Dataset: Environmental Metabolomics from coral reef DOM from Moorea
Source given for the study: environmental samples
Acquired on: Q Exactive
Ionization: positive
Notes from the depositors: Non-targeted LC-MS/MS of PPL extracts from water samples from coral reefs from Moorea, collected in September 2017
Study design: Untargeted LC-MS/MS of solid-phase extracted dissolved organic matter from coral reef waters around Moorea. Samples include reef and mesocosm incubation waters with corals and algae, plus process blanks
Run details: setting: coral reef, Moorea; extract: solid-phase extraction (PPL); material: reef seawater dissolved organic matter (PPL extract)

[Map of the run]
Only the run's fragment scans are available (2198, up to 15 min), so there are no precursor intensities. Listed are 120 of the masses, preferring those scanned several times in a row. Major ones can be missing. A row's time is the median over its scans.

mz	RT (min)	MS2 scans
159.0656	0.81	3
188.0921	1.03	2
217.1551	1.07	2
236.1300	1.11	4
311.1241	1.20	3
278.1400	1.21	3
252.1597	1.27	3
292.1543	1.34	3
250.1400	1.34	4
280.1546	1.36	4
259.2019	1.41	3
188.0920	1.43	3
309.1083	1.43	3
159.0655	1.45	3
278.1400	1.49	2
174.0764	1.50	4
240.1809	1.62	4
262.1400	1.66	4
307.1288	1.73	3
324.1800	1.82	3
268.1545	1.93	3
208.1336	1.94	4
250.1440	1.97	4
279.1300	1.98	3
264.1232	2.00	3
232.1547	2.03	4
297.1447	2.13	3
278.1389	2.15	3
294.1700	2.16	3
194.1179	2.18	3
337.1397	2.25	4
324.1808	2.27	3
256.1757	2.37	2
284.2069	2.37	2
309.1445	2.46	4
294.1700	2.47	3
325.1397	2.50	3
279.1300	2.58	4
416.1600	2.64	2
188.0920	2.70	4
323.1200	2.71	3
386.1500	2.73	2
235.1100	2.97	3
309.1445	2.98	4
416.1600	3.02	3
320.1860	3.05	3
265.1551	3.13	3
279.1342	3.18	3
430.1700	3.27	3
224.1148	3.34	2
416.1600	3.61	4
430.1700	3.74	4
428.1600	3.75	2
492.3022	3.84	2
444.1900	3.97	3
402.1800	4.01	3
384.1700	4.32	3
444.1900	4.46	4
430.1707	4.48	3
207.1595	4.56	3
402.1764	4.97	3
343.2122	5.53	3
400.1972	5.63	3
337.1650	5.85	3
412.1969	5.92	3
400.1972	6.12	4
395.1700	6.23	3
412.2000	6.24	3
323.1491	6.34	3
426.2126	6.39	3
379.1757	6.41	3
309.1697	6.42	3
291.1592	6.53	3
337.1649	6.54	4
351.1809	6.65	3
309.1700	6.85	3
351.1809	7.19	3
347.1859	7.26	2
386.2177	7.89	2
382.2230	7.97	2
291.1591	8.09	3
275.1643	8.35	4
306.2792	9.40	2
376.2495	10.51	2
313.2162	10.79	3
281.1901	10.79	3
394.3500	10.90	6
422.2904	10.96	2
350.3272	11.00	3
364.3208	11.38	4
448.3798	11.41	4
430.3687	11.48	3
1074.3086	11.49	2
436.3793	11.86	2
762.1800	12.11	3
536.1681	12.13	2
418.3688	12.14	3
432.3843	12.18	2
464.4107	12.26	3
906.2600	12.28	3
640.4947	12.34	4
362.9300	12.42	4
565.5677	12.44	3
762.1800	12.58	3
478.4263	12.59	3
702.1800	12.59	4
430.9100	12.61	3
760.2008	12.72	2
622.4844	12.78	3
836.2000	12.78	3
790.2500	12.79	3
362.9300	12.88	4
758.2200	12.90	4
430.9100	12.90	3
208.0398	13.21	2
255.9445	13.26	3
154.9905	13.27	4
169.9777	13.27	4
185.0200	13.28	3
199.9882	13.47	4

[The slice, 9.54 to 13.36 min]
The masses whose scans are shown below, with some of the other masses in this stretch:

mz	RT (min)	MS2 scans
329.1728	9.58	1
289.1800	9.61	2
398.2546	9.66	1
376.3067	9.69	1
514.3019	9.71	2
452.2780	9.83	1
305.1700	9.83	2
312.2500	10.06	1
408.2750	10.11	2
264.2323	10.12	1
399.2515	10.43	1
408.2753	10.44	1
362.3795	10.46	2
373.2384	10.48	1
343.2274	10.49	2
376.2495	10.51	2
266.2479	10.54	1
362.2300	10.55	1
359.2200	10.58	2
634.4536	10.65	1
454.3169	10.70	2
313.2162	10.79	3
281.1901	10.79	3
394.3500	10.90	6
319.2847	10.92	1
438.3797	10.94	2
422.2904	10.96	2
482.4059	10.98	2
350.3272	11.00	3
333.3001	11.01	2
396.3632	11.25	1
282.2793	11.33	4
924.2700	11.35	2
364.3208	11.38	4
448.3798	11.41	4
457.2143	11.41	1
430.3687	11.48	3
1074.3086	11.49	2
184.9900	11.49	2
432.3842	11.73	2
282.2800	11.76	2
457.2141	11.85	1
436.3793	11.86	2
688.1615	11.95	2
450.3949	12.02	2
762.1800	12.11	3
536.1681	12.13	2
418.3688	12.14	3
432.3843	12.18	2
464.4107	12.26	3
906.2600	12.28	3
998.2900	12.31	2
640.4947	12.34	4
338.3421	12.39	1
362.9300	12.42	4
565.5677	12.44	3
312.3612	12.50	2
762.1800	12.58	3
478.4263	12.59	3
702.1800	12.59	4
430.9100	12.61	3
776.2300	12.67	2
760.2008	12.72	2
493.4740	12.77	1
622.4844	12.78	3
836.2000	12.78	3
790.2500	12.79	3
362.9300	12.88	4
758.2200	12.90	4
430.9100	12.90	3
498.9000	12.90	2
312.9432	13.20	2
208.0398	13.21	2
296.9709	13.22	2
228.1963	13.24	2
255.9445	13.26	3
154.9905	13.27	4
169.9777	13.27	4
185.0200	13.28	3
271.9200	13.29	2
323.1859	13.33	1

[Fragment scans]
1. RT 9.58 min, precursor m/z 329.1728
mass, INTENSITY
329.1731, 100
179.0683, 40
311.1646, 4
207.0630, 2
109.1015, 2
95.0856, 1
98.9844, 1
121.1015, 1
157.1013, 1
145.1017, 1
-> Small ions: 109.1015 C8H13+.

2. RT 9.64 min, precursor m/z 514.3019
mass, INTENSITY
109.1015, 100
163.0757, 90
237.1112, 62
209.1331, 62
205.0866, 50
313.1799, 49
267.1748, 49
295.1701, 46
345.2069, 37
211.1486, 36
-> Small ions: 109.1015 C8H13+.

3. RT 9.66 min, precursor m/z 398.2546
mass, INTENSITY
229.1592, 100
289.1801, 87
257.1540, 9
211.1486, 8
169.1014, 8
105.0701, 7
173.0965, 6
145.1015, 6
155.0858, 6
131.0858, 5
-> Small ions: 169.1014 C13H13+, 155.0858 C12H11+, 145.1015 C11H13+, 131.0858 C10H11+, 105.0701 C8H9+.

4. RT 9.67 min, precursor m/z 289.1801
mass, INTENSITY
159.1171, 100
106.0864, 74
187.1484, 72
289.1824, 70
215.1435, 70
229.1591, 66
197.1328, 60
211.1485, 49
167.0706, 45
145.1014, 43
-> Small ions: 167.0706 C9H11O3+, 159.1171 C12H15+, 145.1014 C11H13+.

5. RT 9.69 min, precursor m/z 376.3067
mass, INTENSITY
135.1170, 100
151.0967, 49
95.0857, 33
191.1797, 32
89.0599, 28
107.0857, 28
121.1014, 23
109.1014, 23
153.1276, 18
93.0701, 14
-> Small ions: 153.1276 C10H17O+, 151.0967 C6H15O4+, 135.1170 C10H15+, 121.1014 C9H13+, 109.1014 C8H13+, 107.0857 C8H11+, 95.0857 C7H11+, 93.0701 C7H9+, 89.0599 C4H9O2+. Possible markers: 89.0599 (polyethylene glycol unit).

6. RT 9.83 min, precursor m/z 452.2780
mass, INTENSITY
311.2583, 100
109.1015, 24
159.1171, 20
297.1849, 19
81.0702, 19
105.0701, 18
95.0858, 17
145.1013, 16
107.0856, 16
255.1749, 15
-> Lipid: LPE 16:1 (C21H42NO7P, [M+H]+).
Fragment ions: 311.2583 C19H35O3+; 255.1749 C18H23O+; 159.1171 C12H15+; 145.1013 C11H13+; 109.1015 C8H13+; 107.0856 C8H11+; 105.0701 C8H9+; 95.0858 C7H11+; 81.0702 C6H9+

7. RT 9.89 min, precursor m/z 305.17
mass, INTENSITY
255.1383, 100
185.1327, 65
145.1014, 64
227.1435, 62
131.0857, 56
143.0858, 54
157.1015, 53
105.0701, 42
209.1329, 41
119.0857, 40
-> Small ions: 157.1015 C12H13+, 145.1014 C11H13+, 143.0858 C11H11+, 131.0857 C10H11+, 119.0857 C9H11+, 105.0701 C8H9+.

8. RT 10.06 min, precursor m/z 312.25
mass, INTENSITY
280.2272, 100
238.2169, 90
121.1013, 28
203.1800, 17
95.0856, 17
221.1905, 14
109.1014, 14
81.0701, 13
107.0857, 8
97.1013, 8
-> Small ions: 109.1014 C8H13+, 107.0857 C8H11+, 97.1013 C7H13+, 95.0856 C7H11+, 81.0701 C6H9+.

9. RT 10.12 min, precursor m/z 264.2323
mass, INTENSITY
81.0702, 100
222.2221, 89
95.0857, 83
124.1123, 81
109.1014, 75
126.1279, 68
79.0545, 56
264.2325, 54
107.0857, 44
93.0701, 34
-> Small ions: 126.1279 C8H16N+, 124.1123 C8H14N+, 109.1014 C8H13+, 107.0857 C8H11+, 95.0857 C7H11+, 93.0701 C7H9+, 81.0702 C6H9+, 79.0545 C6H7+.

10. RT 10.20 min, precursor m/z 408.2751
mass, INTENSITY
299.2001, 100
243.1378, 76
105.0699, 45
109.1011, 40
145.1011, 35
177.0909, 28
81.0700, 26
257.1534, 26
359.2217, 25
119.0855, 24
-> Small ions: 145.1011 C11H13+, 119.0855 C9H11+, 109.1011 C8H13+, 105.0699 C8H9+, 81.0700 C6H9+.

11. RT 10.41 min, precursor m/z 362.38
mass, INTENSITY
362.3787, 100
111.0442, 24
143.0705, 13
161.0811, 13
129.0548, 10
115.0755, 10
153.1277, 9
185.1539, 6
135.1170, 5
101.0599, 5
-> Small ions: 161.0811 C7H13O4+, 153.1277 C10H17O+, 143.0705 C7H11O3+, 135.1170 C10H15+, 129.0548 C6H9O3+, 115.0755 C6H11O2+, 111.0442 C6H7O2+, 101.0599 C5H9O2+.

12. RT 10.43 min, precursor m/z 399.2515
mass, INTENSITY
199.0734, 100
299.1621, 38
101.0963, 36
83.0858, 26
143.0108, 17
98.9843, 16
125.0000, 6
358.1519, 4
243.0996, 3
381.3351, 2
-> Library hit: Tri(butoxyethyl)phosphate; C18H39O7P; [M+H]+; CCCCOCCOP(=O)(OCCOCCCC)OCCOCCCC.
Fragment ions: 299.1621 C12H28O6P+ from *OP(=O)(OCCOCCCC)OCCOCCCC; 243.0996 C8H20O6P+; 199.0734 C6H16O5P+; 143.0108 C2H8O5P+; 125.0000 C2H6O4P+; 101.0963 C6H13O+ from *CCOCCCC; 98.9843 H4O4P+; 83.0858 C6H11+

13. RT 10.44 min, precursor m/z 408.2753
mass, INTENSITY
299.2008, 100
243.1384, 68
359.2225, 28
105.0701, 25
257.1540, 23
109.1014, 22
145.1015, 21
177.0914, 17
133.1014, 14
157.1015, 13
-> Small ions: 157.1015 C12H13+, 145.1015 C11H13+, 133.1014 C10H13+, 109.1014 C8H13+, 105.0701 C8H9+.

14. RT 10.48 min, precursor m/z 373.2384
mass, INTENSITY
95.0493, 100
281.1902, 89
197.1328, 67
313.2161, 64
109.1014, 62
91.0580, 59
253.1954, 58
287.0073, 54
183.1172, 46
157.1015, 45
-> Small ions: 157.1015 C12H13+, 109.1014 C8H13+, 95.0493 C6H7O+.

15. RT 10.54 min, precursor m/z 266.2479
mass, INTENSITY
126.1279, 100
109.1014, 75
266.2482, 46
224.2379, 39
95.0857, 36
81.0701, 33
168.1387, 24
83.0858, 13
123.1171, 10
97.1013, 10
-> Small ions: 168.1387 C10H18NO+, 126.1279 C8H16N+, 123.1171 C9H15+, 109.1014 C8H13+, 97.1013 C7H13+, 95.0857 C7H11+, 83.0858 C6H11+, 81.0701 C6H9+.

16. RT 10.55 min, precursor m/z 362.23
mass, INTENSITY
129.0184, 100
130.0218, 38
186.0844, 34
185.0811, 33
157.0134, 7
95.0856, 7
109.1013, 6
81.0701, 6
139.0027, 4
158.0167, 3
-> Small ions: 157.0134 C6H5O5+, 129.0184 C5H5O4+, 109.1013 C8H13+, 95.0856 C7H11+, 81.0701 C6H9+.

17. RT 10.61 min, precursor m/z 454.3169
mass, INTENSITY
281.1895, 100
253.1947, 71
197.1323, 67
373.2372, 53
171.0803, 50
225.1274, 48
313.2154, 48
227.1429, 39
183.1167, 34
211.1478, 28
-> Unknown.

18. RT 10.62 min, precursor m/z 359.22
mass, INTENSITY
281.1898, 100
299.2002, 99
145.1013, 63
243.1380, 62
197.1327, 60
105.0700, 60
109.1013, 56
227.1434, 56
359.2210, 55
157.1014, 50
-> Small ions: 157.1014 C12H13+, 145.1013 C11H13+, 109.1013 C8H13+, 105.0700 C8H9+.

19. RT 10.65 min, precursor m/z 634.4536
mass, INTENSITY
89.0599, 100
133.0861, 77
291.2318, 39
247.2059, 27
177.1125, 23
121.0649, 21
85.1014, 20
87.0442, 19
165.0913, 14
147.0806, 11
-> C33H60O10, seen as [M+NH4]+. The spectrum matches Nonoxynol-9, CCCCCCCCCc1ccc(OCCOCCOCCOCCOCCOCCOCCOCCOCCO)cc1 (MSI level 2). Compound class: Benzenoids / Phenol ethers.
Fragment ions: 291.2318 C19H31O2+ from *CCOCCOc1ccc(CCCCCCCCC)cc1; 247.2059 C17H27O+ from *CCOc1ccc(CCCCCCCCC)cc1; 177.1125 C8H17O4+ from *CCOCCOCCOCCO; 165.0913 C10H13O2+; 147.0806 C10H11O+; 133.0861 C6H13O3+ from *CCOCCOCCO; 121.0649 C8H9O+; 89.0599 C4H9O2+ from *CCOCCO; 87.0442 C4H7O2+; 85.1014 C6H13+ from *CCCCCC

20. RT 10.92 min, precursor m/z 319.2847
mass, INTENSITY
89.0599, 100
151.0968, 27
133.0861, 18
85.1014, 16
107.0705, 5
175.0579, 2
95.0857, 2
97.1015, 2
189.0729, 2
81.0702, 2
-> Tentative: Triethylene Glycol Monododecyl Ether (C18H38O4, [M+H]+), CCCCCCCCCCCCOCCOCCOCCO, or a close isomer. Chain, branch and double-bond positions are not determined.
Fragment ions: 151.0968 C6H15O4+; 107.0705 C4H11O3+; 97.1015 C7H13+; 85.1014 C6H13+

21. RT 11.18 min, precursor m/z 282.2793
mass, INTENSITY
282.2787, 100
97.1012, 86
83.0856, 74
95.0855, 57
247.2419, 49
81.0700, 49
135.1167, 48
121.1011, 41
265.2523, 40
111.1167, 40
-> C18H35NO, seen as [M+H]+: FA 18:1 amide.
Fragment ions: 282.2787 C18H36NO+ precursor; 265.2523 C18H33O+; 247.2419 C18H31+; 135.1167 C10H15+; 121.1011 C9H13+; 111.1167 C8H15+; 97.1012 C7H13+; 95.0855 C7H11+; 83.0856 C6H11+; 81.0700 C6H9+

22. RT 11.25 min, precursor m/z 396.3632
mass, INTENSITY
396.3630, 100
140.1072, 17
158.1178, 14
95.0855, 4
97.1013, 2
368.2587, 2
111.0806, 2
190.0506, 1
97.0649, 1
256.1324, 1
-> Small ions: 158.1178 C8H16NO2+, 140.1072 C8H14NO+, 111.0806 C7H11O+, 97.1013 C7H13+, 95.0855 C7H11+.

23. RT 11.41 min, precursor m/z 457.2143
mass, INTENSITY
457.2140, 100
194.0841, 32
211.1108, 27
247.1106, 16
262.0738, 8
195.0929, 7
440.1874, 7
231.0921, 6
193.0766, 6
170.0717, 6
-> Level 3: C29H24N6 | [M+H]+ | Sudan Black B or isomer | CC1(C)Nc2cccc3c(N=Nc4ccc(N=Nc5ccccc5)c5ccccc45)ccc(c23)N1.
Fragment ions: 457.2140 C29H25N6+ precursor; 440.1874 C29H22N5+; 247.1106 C16H13N3+•; 231.0921 C16H11N2+; 211.1108 C13H13N3+•; 195.0929 C13H11N2+; 194.0841 C13H10N2+•; 193.0766 C13H9N2+; 170.0717 C10H8N3+

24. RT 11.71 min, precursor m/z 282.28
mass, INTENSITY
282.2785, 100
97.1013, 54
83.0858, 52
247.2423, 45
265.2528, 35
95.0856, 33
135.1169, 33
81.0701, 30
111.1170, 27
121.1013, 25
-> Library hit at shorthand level: FA 18:1 amide | C18H35NO | [M+H]+.
Fragment ions: 282.2785 C18H36NO+ precursor; 265.2528 C18H33O+; 247.2423 C18H31+; 135.1169 C10H15+; 121.1013 C9H13+; 111.1170 C8H15+; 97.1013 C7H13+; 95.0856 C7H11+; 83.0858 C6H11+; 81.0701 C6H9+

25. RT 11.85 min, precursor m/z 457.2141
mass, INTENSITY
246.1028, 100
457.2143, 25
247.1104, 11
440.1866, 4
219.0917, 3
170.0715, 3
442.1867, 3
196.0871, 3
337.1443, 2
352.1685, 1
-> No confident match or formula.

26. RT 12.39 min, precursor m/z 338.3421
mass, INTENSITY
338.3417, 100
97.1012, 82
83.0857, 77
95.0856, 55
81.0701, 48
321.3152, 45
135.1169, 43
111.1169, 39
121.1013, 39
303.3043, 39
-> [M+H]+ of FA 22:1 amide, C22H43NO; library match, given at the level the spectrum supports.
Fragment ions: 338.3417 C22H44NO+ precursor; 321.3152 C22H41O+; 303.3043 C22H39+; 135.1169 C10H15+; 121.1013 C9H13+; 111.1169 C8H15+; 97.1012 C7H13+; 95.0856 C7H11+; 83.0857 C6H11+; 81.0701 C6H9+

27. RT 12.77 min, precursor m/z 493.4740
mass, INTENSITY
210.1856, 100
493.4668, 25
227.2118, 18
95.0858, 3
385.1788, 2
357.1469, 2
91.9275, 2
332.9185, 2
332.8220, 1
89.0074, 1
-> Unassigned.

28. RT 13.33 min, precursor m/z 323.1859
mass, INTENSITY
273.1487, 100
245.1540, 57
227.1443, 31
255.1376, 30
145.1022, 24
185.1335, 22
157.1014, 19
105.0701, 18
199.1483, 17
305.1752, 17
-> Small ions: 157.1014 C12H13+, 105.0701 C8H9+.

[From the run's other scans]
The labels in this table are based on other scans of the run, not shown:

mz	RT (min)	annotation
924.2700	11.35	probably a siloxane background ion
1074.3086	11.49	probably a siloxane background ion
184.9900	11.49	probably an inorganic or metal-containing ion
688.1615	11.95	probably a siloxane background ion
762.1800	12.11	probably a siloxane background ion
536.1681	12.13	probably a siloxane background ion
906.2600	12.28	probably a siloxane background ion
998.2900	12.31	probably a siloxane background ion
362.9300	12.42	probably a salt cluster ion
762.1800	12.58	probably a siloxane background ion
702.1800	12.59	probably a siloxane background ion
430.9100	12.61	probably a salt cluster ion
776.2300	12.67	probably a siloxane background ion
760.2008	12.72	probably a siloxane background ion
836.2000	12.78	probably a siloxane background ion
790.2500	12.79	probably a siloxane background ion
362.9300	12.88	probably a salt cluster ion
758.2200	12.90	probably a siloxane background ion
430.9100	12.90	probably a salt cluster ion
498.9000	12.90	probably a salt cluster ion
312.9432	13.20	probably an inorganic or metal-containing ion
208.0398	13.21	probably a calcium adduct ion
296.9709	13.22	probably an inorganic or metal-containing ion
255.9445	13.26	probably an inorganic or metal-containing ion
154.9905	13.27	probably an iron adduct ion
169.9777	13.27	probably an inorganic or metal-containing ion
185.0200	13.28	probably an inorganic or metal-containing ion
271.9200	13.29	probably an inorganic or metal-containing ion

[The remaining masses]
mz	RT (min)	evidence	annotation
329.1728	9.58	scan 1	unlabelled
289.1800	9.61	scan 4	unlabelled
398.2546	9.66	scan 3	unlabelled
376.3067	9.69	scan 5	unlabelled
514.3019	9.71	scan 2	unlabelled
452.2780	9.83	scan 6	LPE 16:1, C21H42NO7P [M+H]+
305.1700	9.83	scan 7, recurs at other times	unlabelled (perhaps background, or a peak's tail)
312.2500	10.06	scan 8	unlabelled
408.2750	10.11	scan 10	unlabelled
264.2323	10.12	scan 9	unlabelled
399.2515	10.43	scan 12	putatively Tri(butoxyethyl)phosphate, C18H39O7P [M+H]+, usually a lab contaminant
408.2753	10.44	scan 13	unlabelled
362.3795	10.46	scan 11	unlabelled
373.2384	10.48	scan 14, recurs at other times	unlabelled (perhaps background, or a peak's tail)
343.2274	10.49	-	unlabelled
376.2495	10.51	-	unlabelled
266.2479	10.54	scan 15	unlabelled
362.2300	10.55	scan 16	unlabelled
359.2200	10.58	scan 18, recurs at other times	unlabelled (perhaps background, or a peak's tail)
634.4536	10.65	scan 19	putatively Nonoxynol-9, C33H60O10 [M+NH4]+, usually a lab contaminant
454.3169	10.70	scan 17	unlabelled
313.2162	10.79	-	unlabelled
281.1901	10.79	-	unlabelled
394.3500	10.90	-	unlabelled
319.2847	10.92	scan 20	tentatively Triethylene Glycol Monododecyl Ether or an isomer, C18H38O4 [M+H]+, usually a lab contaminant
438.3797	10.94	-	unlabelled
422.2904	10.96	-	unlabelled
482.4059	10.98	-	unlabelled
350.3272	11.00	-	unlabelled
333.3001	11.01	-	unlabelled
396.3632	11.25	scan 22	unlabelled
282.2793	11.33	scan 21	putatively FA 18:1 amide, C18H35NO [M+H]+, usually a lab contaminant
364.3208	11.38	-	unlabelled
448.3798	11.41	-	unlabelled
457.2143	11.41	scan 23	tentatively Sudan Black B or an isomer, C29H24N6 [M+H]+, usually a lab contaminant
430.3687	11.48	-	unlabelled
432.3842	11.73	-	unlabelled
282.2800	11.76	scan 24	putatively FA 18:1 amide, C18H35NO [M+H]+, usually a lab contaminant
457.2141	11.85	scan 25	unlabelled
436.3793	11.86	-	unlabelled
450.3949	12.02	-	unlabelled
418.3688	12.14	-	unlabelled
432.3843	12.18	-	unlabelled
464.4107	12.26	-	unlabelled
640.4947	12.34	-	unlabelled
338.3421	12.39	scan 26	putatively FA 22:1 amide, C22H43NO [M+H]+, usually a lab contaminant
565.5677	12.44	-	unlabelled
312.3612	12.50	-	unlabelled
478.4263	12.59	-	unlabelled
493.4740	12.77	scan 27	unlabelled
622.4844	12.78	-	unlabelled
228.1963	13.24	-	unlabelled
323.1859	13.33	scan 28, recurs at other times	unlabelled (perhaps background, or a peak's tail)